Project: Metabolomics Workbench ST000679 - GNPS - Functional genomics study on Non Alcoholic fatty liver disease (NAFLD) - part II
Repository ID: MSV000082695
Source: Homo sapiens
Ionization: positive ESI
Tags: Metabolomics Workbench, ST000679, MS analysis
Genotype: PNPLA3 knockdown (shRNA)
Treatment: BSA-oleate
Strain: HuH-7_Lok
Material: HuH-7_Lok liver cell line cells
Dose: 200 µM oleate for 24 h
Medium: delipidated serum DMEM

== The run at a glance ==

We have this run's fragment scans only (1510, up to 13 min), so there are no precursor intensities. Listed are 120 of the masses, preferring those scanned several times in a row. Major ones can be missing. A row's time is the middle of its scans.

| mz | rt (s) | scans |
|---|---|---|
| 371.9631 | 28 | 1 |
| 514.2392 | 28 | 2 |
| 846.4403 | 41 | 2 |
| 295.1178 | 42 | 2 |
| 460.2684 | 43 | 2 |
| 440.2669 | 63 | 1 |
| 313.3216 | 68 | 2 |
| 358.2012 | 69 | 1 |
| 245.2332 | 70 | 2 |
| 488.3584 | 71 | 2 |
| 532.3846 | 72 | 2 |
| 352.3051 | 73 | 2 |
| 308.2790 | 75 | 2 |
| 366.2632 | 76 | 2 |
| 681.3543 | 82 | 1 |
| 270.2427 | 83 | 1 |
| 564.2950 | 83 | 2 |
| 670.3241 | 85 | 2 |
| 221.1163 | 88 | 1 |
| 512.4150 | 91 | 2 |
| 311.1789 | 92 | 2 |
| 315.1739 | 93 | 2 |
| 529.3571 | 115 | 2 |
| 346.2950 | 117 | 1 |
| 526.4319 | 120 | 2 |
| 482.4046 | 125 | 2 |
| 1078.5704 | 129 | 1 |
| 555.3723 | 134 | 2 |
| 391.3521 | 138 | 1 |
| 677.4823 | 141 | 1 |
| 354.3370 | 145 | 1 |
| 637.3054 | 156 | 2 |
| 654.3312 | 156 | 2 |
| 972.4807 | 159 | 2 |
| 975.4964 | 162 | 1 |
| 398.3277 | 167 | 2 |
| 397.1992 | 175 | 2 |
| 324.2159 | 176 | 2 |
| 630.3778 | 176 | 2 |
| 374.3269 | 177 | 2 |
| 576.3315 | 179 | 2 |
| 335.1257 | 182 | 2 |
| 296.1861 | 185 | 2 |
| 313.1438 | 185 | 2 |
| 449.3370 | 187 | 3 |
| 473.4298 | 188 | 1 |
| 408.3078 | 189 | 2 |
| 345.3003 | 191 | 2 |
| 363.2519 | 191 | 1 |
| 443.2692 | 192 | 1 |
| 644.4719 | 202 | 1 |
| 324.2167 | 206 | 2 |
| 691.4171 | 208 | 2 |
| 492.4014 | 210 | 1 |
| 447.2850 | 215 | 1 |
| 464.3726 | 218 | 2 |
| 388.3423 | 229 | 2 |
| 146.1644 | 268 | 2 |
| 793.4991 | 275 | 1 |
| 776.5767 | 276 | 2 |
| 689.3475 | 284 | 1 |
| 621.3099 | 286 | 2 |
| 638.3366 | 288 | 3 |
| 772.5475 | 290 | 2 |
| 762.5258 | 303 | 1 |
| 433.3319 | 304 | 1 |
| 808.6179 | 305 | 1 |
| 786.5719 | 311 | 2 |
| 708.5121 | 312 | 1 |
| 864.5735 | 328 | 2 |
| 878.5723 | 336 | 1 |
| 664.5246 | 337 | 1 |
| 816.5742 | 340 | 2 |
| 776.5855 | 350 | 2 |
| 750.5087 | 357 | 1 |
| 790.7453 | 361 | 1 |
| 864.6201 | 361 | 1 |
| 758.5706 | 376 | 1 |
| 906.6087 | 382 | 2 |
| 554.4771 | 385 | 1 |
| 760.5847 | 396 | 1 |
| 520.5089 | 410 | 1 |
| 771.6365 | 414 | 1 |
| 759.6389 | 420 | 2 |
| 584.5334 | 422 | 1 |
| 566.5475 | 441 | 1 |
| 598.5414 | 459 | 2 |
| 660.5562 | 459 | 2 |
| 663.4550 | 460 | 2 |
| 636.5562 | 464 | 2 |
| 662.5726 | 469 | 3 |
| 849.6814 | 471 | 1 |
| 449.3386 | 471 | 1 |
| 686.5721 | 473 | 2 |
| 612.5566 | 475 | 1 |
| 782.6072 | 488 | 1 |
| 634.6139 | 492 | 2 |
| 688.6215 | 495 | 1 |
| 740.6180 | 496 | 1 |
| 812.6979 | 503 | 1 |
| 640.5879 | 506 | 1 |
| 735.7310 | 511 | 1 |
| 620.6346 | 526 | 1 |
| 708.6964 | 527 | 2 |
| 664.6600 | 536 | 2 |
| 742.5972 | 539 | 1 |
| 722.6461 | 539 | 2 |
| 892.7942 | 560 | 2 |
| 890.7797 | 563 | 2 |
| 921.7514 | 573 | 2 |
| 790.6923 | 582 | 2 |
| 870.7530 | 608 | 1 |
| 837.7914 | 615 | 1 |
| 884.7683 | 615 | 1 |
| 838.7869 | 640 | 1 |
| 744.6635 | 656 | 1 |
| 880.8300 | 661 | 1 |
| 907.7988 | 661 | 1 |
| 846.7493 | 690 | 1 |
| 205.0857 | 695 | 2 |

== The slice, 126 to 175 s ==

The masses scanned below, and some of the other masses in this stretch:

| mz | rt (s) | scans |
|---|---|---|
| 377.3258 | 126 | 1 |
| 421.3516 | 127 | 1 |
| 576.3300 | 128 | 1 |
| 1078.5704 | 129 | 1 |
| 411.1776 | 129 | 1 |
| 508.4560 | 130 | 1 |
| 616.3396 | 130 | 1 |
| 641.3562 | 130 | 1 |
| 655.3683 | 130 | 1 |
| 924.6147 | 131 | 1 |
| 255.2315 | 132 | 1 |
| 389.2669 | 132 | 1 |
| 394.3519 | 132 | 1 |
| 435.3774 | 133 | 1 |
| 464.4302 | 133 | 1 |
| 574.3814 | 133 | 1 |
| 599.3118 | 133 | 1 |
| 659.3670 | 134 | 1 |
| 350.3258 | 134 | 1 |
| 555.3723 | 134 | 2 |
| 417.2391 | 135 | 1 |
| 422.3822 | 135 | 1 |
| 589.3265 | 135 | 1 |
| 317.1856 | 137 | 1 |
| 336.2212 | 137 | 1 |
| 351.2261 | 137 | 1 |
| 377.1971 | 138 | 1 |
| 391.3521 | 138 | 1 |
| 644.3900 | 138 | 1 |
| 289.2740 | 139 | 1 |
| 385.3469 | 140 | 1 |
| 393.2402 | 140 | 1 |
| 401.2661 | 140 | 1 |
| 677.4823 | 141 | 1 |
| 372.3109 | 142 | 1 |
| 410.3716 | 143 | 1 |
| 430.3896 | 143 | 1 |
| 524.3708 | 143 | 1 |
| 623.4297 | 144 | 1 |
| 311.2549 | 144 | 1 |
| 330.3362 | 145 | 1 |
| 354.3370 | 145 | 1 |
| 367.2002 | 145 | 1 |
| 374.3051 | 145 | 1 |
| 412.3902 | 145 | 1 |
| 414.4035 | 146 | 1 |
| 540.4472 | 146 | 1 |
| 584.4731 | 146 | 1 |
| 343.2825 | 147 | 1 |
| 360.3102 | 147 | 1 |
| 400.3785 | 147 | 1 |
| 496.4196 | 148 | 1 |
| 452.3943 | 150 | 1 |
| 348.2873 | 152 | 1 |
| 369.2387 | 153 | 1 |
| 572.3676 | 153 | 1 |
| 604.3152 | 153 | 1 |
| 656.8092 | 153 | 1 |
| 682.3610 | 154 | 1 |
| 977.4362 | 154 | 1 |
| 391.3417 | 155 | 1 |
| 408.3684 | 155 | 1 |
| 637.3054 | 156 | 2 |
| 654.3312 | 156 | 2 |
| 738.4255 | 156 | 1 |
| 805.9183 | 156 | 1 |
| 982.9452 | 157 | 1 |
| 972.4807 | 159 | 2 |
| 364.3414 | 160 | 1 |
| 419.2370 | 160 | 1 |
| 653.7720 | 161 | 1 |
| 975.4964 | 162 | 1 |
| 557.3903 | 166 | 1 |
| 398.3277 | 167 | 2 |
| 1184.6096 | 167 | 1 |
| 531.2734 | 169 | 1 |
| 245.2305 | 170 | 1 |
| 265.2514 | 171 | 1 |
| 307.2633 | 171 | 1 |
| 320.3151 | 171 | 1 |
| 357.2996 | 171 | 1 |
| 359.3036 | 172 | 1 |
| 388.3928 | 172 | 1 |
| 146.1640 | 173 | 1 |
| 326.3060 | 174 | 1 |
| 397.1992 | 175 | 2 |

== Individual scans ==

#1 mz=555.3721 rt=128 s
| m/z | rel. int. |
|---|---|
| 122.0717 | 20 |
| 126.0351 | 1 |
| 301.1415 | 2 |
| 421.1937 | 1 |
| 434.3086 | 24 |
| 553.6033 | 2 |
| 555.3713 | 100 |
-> Ion formula probably C32H51N4O2S+. Confidence 0.68.
Ranked candidates for C32H51N4O2S [M]+:
- CCCCCC=CCC=CCCCCCCCCCC(=O)OCCc1sc[n+](Cc2cnc(C)nc2N)c1C (in silico) (0.11)
- CCCCCC=CCC=CCCCCCCCCCC(=O)Nc1nc(C)ncc1C[n+]1csc(CCO)c1C (in silico) (0.04)
- other (0.85)
Annotated peaks:
- m/z 122.0717 C6H8N3+
- m/z 434.3086 C26H44NO2S+ (C6H7N3 lost)
- m/z 555.3713 C32H51N4O2S+ (precursor)

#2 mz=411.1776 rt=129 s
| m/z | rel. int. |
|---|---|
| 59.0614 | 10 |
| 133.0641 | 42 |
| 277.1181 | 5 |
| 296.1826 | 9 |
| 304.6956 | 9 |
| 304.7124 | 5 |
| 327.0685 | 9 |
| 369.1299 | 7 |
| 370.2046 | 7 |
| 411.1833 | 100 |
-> Precursor loses C3H6 to 369.1299. By mass alone: 59.0614 C2H7N2+. Formula: undetermined. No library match.

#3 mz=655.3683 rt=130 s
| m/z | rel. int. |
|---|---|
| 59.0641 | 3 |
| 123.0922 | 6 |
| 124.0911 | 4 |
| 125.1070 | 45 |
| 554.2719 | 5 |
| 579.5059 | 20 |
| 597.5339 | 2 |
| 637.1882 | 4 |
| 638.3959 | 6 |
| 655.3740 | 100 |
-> By mass alone: 125.1070 C7H13N2+, 123.0922 C7H11N2+. Formula: undetermined. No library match.

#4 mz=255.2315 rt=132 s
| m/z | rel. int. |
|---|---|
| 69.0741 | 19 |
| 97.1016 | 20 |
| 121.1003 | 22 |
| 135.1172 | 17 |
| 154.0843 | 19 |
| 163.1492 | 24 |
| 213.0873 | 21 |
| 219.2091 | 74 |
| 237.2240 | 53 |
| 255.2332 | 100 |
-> Ion formula C16H31O2+; adduct and structure open.

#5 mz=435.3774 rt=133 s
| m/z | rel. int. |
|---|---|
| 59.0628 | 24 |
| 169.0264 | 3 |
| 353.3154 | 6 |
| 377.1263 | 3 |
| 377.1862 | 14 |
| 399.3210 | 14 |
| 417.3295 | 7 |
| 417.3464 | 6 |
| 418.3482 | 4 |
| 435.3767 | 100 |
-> Ion formula probably C23H51N2O5+. Another ion of the same compound would help confirm this.

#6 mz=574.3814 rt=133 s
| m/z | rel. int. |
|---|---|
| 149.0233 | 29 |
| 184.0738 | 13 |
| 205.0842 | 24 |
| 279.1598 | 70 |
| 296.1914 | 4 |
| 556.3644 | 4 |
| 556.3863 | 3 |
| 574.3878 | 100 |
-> Formula candidates: C28H58NNaO7P+, score 0.14. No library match.

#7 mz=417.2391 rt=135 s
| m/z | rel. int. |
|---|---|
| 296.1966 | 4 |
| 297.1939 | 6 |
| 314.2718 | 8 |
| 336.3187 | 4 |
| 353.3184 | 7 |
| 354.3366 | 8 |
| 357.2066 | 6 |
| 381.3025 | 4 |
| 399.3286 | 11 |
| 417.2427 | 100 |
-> Ion formula probably C23H38KO4+. Another ion of the same compound would help confirm this.

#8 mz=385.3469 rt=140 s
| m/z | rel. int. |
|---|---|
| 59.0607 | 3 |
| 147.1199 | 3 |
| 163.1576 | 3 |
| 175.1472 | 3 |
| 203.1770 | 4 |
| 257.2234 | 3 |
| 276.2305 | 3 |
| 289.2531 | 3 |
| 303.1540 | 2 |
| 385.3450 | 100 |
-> Ion formula C27H45O+; adduct and structure open.

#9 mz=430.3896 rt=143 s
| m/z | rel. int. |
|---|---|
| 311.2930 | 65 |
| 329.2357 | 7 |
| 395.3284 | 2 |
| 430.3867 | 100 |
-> Formula candidates: C25H52NO4+, score 0.56. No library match.

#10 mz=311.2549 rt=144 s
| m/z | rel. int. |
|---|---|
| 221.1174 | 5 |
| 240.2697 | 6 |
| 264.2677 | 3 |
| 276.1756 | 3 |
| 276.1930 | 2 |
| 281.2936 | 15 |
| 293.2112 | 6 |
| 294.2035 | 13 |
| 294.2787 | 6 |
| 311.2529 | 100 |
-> Formula: undetermined. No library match.

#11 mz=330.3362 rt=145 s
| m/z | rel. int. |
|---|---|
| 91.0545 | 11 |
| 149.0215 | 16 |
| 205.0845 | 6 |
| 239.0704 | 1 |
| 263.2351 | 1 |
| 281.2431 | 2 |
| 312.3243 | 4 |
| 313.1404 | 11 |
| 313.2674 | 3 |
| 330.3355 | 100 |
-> Ion formula probably C20H44NO2+.

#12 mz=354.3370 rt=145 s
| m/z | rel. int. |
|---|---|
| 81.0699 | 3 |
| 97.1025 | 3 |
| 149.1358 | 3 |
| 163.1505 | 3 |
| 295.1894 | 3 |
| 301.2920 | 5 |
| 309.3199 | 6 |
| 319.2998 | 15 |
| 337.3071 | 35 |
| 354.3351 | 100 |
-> Ion formula probably C22H44NO2+. This scan alone may not settle the call.

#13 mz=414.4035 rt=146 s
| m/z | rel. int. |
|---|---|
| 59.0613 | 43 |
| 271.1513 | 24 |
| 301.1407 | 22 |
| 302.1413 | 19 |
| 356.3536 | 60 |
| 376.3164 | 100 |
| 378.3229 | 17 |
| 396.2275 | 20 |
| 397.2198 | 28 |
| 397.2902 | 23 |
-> By mass alone: 59.0613 C2H7N2+. Formula: undetermined. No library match.

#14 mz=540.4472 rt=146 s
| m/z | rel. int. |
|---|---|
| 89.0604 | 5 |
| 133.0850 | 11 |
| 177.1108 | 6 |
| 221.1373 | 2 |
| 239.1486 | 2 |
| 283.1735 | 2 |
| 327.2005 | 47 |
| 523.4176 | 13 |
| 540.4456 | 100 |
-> Likely formula C28H58O8 ([M+NH4]+, ion C28H62NO8+). Confidence 0.87.
Ranked candidates for C28H58O8 [M+NH4]+:
- CCCCCCCCCCCCCCOCCOCCOCCOCCOCCOCCOCCO (0.26)
- CCCCCCCCCCCCC(C)OCCOCCOCCOCCOCCOCCOCCO (in silico) (0.06)
- other (0.68)
Annotated peaks:
- m/z 327.2005 C14H31O8+
- m/z 523.4176 C28H59O8+ (NH3 lost)
- m/z 540.4456 C28H62NO8+ (precursor)

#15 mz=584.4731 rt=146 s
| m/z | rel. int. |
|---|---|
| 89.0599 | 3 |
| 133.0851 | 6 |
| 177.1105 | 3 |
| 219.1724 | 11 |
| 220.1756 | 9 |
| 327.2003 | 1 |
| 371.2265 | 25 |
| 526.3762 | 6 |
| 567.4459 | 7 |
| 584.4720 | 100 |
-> [M+NH4]+ of C30H62O9; probably CCCCCCCCCCCCCCOCCOCCOCCOCCOCCOCCOCCOCCO or a near isomer. Confidence 0.73.
Annotated peaks:
- m/z 89.0599 C4H9O2+
- m/z 133.0851 C6H13O3+
- m/z 327.2003 C14H31O8+
- m/z 371.2265 C16H35O9+
- m/z 567.4459 C30H63O9+ (NH3 lost)
- m/z 584.4720 C30H66NO9+ (precursor)

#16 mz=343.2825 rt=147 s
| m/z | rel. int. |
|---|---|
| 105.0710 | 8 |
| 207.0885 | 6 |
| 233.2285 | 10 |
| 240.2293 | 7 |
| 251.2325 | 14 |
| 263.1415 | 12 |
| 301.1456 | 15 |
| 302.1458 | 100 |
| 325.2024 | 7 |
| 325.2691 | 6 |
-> Ion formula probably C20H39O4+. This scan alone may not settle the call.

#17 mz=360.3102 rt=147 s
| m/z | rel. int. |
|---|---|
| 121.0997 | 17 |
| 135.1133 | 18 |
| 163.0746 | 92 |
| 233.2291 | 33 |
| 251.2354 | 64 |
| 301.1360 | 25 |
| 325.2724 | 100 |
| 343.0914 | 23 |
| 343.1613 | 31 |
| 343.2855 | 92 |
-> Likely formula C20H38O4 ([M+NH4]+, ion C20H42NO4+). Confidence 0.95. Class: Glycerolipids.
Annotated peaks:
- m/z 251.2354 C17H31O+
- m/z 325.2724 C20H37O3+ (H2O + NH3 lost)
- m/z 343.2855 C20H39O4+ (NH3 lost)

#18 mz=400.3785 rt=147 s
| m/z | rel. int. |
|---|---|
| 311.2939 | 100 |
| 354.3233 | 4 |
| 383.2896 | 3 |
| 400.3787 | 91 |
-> Ion formula probably C24H50NO3+. This scan alone may not settle the call. Confidence 0.73.
Annotated peaks:
- m/z 311.2939 C20H39O2+ (C4H11NO lost)
- m/z 400.3787 C24H50NO3+ (precursor)

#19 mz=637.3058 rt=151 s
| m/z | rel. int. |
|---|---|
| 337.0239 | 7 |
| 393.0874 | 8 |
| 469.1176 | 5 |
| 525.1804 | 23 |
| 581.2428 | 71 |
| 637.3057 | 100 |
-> Ion formula probably C33H51O8P2+. Another ion of the same compound would help confirm this. Confidence 0.76.
Annotated peaks:
- m/z 337.0239 C11H15O8P2+
- m/z 393.0874 C15H23O8P2+
- m/z 469.1176 C21H27O8P2+ (C12H24 lost)
- m/z 525.1804 C25H35O8P2+ (C8H16 lost)
- m/z 581.2428 C29H43O8P2+ (C4H8 lost)
- m/z 637.3057 C33H51O8P2+ (precursor)

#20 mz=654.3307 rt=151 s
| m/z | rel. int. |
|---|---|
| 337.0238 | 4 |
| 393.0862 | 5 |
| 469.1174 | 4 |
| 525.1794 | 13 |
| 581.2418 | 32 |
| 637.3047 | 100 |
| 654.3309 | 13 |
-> Tentatively CC(C)(C)c1ccc(OP2(=O)OCC3(CO2)COP(=O)(Oc2ccc(C(C)(C)C)cc2C(C)(C)C)OC3)c(C(C)(C)C)c1 (C33H50O8P2, [M+NH4]+). Confidence 0.63.
Ranked candidates for C33H50O8P2 [M+NH4]+:
- CC(C)(C)c1ccc(OP2(=O)OCC3(CO2)COP(=O)(Oc2ccc(C(C)(C)C)cc2C(C)(C)C)OC3)c(C(C)(C)C)c1 (0.63)
- other (0.37)
Annotated peaks:
- m/z 337.0238 C11H15O8P2+
- m/z 393.0862 C15H23O8P2+
- m/z 525.1794 C25H35O8P2+ (C8H19N lost)
- m/z 581.2418 C29H43O8P2+ (C4H11N lost)
- m/z 637.3047 C33H51O8P2+ (NH3 lost)
- m/z 654.3309 C33H54NO8P2+ (precursor)

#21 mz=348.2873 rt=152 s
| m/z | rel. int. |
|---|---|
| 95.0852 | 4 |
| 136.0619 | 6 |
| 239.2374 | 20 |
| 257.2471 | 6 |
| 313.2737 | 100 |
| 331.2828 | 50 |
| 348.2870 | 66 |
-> Ion formula probably C20H39NNaO2+. Another ion of the same compound would help confirm this. Confidence 0.84.
Annotated peaks:
- m/z 239.2374 C16H31O+ (C4H8NNaO lost)
- m/z 257.2471 C16H33O2+ (C4H6NNa lost)
- m/z 348.2870 C20H39NNaO2+ (precursor)

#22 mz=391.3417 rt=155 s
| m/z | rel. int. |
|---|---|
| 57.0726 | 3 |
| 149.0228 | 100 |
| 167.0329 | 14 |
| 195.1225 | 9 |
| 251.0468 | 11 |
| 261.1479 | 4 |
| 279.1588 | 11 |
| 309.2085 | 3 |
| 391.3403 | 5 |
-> Ion formula C22H47O5+; adduct and structure open. Another ion of the same compound would help confirm this.

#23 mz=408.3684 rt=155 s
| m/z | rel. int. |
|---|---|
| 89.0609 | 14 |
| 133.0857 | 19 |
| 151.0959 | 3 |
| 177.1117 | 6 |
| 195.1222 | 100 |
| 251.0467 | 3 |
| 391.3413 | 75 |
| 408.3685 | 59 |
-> [M+NH4]+ of C22H46O5; a weak lead is 2-[2-[2-(2-tetradecoxyethoxy)ethoxy]ethoxy]ethanol, CCCCCCCCCCCCCCOCCOCCOCCOCCO or something close to it. Confidence 0.51.
Annotated peaks:
- m/z 195.1222 C8H19O5+
- m/z 391.3413 C22H47O5+ (NH3 lost)
- m/z 408.3685 C22H50NO5+ (precursor)

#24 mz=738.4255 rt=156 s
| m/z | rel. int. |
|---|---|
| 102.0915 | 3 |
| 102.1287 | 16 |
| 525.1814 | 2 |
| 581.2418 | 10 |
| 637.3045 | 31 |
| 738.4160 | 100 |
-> By mass alone: 102.1287 C6H16N+. Formula candidates: C35H64NO15+, score 0.31. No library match.

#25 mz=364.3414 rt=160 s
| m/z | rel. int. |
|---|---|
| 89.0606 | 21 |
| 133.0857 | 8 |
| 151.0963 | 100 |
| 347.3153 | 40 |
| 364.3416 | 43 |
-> [M+NH4]+ of C20H42O4; a weak lead is 2-[2-(2-tetradecoxyethoxy)ethoxy]ethanol, CCCCCCCCCCCCCCOCCOCCOCCO or something close to it. Confidence 0.59.
Annotated peaks:
- m/z 151.0963 C6H15O4+
- m/z 347.3153 C20H43O4+ (NH3 lost)
- m/z 364.3416 C20H46NO4+ (precursor)

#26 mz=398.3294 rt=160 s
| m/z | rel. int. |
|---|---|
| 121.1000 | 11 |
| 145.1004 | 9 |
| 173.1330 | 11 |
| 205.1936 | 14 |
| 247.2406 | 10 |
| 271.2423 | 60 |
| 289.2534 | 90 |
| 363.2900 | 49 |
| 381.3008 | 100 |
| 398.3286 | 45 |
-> Likely formula C23H40O4 ([M+NH4]+, ion C23H44NO4+). Confidence 0.99. Class: Glycerolipids.
Annotated peaks:
- m/z 145.1004 C11H13+
- m/z 173.1330 C13H17+
- m/z 247.2406 C18H31+ (C5H13NO4 lost)
- m/z 271.2423 C20H31+
- m/z 289.2534 C20H33O+
- m/z 363.2900 C23H39O3+ (H2O + NH3 lost)
- m/z 381.3008 C23H41O4+ (NH3 lost)
- m/z 398.3286 C23H44NO4+ (precursor)

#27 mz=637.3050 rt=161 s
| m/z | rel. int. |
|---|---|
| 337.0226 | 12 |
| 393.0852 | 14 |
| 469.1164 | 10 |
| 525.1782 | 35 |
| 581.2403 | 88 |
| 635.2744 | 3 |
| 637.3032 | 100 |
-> Appears at about the same time as scan 20, and the two masses fit one molecule, C33H50O8P2, as [M+NH4]+ there and [M+H]+ here. The ion is then C33H51O8P2+.
Annotated peaks:
- m/z 337.0226 C11H15O8P2+
- m/z 393.0852 C15H23O8P2+
- m/z 469.1164 C21H27O8P2+ (C12H24 lost)
- m/z 525.1782 C25H35O8P2+ (C8H16 lost)
- m/z 581.2403 C29H43O8P2+ (C4H8 lost)
- m/z 637.3032 C33H51O8P2+ (precursor)

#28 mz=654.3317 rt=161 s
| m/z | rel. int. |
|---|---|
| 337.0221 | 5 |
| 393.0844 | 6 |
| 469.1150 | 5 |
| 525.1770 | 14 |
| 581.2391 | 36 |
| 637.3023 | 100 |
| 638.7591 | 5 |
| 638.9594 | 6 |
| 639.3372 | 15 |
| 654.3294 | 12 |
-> Ion formula probably C33H54NO8P2+. The call may need more than this one scan. Confidence 0.69.
Ranked candidates for C33H50O8P2 [M+NH4]+:
- CC(C)(C)c1ccc(OP2(=O)OCC3(CO2)COP(=O)(Oc2ccc(C(C)(C)C)cc2C(C)(C)C)OC3)c(C(C)(C)C)c1 (0.34)
- other (0.66)
Annotated peaks:
- m/z 393.0844 C15H23O8P2+
- m/z 469.1150 C21H27O8P2+ (C12H27N lost)
- m/z 525.1770 C25H35O8P2+ (C8H19N lost)
- m/z 637.3023 C33H51O8P2+ (NH3 lost)
- m/z 654.3294 C33H54NO8P2+ (precursor)

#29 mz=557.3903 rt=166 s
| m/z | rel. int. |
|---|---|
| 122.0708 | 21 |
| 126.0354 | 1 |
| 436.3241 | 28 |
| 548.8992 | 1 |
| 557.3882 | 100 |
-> Likely formula C32H53N4O2S ([M]+, ion C32H53N4O2S+). Confidence 0.95. Class: Diazines.
Ranked candidates for C32H53N4O2S [M]+:
- CCCCCCCCC=CCCCCCCCCCC(=O)OCCc1sc[n+](Cc2cnc(C)nc2N)c1C (in silico) (0.12)
- CCCCCCCCC=CCCCCCCCCCC(=O)Nc1nc(C)ncc1C[n+]1csc(CCO)c1C (in silico) (0.08)
- other (0.80)
Annotated peaks:
- m/z 122.0708 C6H8N3+
- m/z 436.3241 C26H46NO2S+ (C6H7N3 lost)
- m/z 557.3882 C32H53N4O2S+ (precursor)

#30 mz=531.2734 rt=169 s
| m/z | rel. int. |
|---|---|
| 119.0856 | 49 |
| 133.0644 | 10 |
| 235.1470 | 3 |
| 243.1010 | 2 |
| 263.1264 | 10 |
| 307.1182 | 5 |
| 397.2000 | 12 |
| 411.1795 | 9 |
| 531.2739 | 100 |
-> Ion formula probably C33H39O6+. Another ion of the same compound would help confirm this. Confidence 0.67.
Annotated peaks:
- m/z 119.0856 C9H11+
- m/z 133.0644 C9H9O+
- m/z 235.1470 C18H19+
- m/z 243.1010 C15H15O3+
- m/z 263.1264 C15H19O4+
- m/z 307.1182 C16H19O6+
- m/z 397.2000 C24H29O5+ (C9H10O lost)
- m/z 411.1795 C24H27O6+ (C9H12 lost)
- m/z 531.2739 C33H39O6+ (precursor)

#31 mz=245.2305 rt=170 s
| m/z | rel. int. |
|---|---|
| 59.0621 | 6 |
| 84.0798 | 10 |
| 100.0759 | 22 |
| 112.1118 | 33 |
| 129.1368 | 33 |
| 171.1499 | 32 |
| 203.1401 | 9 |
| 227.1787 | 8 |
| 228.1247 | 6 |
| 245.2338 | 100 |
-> Likely formula C12H28N4O ([M+H]+, ion C12H29N4O+). Confidence 0.89.
Annotated peaks:
- m/z 84.0798 C5H10N+ (C7H19N3O lost)
- m/z 100.0759 C5H10NO+ (C7H19N3 lost)
- m/z 112.1118 C7H14N+ (C5H15N3O lost)
- m/z 171.1499 C9H19N2O+ (C3H10N2 lost)
- m/z 245.2338 C12H29N4O+ (precursor)

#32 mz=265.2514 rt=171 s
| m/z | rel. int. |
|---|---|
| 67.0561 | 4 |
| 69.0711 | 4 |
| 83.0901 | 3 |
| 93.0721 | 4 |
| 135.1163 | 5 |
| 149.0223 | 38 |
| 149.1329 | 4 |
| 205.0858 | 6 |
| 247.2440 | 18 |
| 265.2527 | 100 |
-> Ion formula probably C18H33O+. Possibly formed in the source.

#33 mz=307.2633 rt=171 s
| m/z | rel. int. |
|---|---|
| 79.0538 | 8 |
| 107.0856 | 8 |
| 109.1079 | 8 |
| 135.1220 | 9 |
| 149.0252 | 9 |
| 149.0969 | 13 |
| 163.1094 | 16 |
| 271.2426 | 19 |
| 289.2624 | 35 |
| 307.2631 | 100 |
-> Ion formula C20H35O2+; adduct and structure open.

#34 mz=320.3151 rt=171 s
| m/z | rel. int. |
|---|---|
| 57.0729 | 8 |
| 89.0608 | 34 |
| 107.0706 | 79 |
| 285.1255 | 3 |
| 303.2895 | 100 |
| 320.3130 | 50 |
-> Precursor loses NH3 to 303.2895. By mass alone: 107.0706 C4H11O3+. Formula: undetermined. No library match.

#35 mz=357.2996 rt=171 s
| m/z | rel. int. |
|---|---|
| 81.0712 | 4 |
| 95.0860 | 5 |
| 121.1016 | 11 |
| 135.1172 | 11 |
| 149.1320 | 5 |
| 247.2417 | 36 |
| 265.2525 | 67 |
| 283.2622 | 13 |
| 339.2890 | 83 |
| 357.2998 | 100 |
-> [M+H]+ of MG 18:1, C21H40O4; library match, given at the level the spectrum supports. The chain is known only by its carbons and double bonds.
Annotated peaks:
- m/z 95.0860 C7H11+
- m/z 121.1016 C9H13+
- m/z 135.1172 C10H15+
- m/z 149.1320 C11H17+
- m/z 247.2417 C18H31+
- m/z 265.2525 C18H33O+ (C3H8O3 lost)
- m/z 283.2622 C18H35O2+ (C3H6O2 lost)
- m/z 339.2890 C21H39O3+ (H2O lost)
- m/z 357.2998 C21H41O4+ (precursor)

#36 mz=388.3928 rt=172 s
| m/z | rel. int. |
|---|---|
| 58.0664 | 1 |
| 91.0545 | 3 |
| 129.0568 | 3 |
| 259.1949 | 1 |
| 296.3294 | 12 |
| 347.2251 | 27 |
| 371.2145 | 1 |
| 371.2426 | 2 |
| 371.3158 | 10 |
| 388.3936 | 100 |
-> Ion formula C27H50N+; adduct and structure open.

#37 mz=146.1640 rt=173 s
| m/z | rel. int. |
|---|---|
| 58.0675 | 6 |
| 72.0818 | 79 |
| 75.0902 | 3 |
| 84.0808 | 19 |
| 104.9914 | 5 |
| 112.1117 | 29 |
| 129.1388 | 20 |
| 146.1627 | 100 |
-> spermidine, C7H19N3, [M+H]+, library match (level 2). SMILES NCCCCNCCCN.
Annotated peaks:
- m/z 72.0818 C4H10N+ (piece *CCCCN)
- m/z 129.1388 C7H17N2+ (NH3 lost)

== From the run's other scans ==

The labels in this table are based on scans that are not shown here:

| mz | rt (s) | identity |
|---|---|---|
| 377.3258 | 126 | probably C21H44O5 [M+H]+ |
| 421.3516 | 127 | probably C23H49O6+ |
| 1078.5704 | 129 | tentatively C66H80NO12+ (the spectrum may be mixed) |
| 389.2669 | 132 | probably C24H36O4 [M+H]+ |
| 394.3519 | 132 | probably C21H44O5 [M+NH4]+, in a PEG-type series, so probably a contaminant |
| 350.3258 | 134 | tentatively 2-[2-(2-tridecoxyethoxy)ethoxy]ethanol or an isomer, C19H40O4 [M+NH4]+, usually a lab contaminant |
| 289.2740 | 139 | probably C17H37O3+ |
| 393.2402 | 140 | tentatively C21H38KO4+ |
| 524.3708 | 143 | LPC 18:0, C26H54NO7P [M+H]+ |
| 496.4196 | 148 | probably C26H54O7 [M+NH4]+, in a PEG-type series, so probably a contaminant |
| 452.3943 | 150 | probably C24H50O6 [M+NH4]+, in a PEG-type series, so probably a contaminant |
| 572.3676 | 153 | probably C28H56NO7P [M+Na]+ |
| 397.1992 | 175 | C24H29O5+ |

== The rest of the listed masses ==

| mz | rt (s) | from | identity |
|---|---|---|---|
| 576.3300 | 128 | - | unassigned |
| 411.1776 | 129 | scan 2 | unassigned |
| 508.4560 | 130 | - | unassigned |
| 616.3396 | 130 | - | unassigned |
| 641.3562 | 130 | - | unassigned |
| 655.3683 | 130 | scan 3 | unassigned |
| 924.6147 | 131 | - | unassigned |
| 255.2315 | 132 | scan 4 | probably C16H31O2+ |
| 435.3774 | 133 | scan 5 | tentatively C23H51N2O5+ |
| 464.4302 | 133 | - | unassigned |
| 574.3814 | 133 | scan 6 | unassigned |
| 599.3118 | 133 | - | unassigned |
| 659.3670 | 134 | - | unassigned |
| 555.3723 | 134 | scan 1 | tentatively C32H51N4O2S+ |
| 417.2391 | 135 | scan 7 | tentatively C23H38KO4+ |
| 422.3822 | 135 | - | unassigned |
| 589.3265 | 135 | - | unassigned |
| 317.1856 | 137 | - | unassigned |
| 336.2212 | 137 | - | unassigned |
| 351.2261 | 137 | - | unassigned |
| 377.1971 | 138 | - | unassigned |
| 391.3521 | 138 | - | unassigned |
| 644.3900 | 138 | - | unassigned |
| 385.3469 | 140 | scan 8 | probably C27H45O+ |
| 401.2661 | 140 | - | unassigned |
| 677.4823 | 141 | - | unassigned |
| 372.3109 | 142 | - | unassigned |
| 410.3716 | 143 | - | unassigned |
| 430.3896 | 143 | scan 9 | unassigned |
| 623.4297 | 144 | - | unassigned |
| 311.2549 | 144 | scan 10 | unassigned |
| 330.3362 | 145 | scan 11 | tentatively C20H44NO2+ |
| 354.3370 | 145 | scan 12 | tentatively C22H44NO2+ |
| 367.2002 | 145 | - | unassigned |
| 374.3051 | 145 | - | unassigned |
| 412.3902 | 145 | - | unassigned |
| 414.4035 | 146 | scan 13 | unassigned |
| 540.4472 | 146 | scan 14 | probably C28H58O8 [M+NH4]+, in a PEG-type series, so probably a contaminant |
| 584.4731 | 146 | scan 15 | likely CCCCCCCCCCCCCCOCCOCCOCCOCCOCCOCCOCCOCCO or an isomer, C30H62O9 [M+NH4]+, usually a lab contaminant |
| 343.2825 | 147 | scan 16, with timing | probably [M+H]+ of the molecule that gives 360.3102 (C20H38O4) |
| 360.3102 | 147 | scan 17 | probably C20H38O4 [M+NH4]+ |
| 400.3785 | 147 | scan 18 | tentatively C24H50NO3+ |
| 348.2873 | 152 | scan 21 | tentatively C20H39NNaO2+ |
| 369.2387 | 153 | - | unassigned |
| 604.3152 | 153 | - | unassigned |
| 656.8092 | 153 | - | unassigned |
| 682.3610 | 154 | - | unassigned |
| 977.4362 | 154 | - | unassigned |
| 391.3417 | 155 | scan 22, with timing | probably [M+H]+ of the molecule that gives 408.3684 (C22H46O5), usually a lab contaminant |
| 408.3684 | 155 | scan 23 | tentatively 2-[2-[2-(2-tetradecoxyethoxy)ethoxy]ethoxy]ethanol or an isomer, C22H46O5 [M+NH4]+, usually a lab contaminant |
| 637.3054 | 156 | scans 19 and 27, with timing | probably [M+H]+ of the molecule that gives 654.3312 (C33H50O8P2), usually a lab contaminant |
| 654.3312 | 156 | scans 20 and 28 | tentatively CC(C)(C)c1ccc(OP2(=O)OCC3(CO2)COP(=O)(Oc2ccc(C(C)(C)C)cc2C(C)(C)C)OC3)c(C(C)(C)C)c1, C33H50O8P2 [M+NH4]+, usually a lab contaminant |
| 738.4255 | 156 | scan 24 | unassigned |
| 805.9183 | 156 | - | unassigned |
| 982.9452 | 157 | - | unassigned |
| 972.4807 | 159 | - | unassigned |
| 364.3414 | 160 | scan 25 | tentatively 2-[2-(2-tetradecoxyethoxy)ethoxy]ethanol or an isomer, C20H42O4 [M+NH4]+, usually a lab contaminant |
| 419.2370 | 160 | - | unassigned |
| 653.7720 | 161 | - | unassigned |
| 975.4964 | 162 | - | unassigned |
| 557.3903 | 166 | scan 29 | probably C32H53N4O2S [M]+ |
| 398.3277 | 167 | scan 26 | probably C23H40O4 [M+NH4]+ |
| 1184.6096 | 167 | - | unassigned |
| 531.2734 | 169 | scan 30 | tentatively C33H39O6+ |
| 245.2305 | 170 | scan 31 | probably C12H28N4O [M+H]+ |
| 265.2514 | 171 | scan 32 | tentatively C18H33O+ |
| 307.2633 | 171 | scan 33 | probably C20H35O2+ |
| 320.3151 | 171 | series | likely a PEG-type polymer or detergent, in a series with steps of C2H4O |
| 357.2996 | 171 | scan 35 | putatively MG 18:1, C21H40O4 [M+H]+ |
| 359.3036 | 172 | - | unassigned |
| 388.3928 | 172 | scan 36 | probably C27H50N+ |
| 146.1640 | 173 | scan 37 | putatively spermidine, C7H19N3 [M+H]+ |
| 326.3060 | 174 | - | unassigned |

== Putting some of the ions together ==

- At 147 s, 2 masses probably come from one molecule, C20H38O4: 360.3102 [M+NH4]+ and 343.2825 [M+H]+.
- At 155 s, 2 masses probably come from one molecule, tentatively 2-[2-[2-(2-tetradecoxyethoxy)ethoxy]ethoxy]ethanol or an isomer (C22H46O5), usually a lab contaminant: 408.3684 [M+NH4]+ and 391.3417 [M+H]+.
- At 156 s, 2 masses probably come from one molecule, tentatively CC(C)(C)c1ccc(OP2(=O)OCC3(CO2)COP(=O)(Oc2ccc(C(C)(C)C)cc2C(C)(C)C)OC3)c(C(C)(C)C)c1 (C33H50O8P2), usually a lab contaminant: 654.3312 [M+NH4]+ and 637.3054 [M+H]+.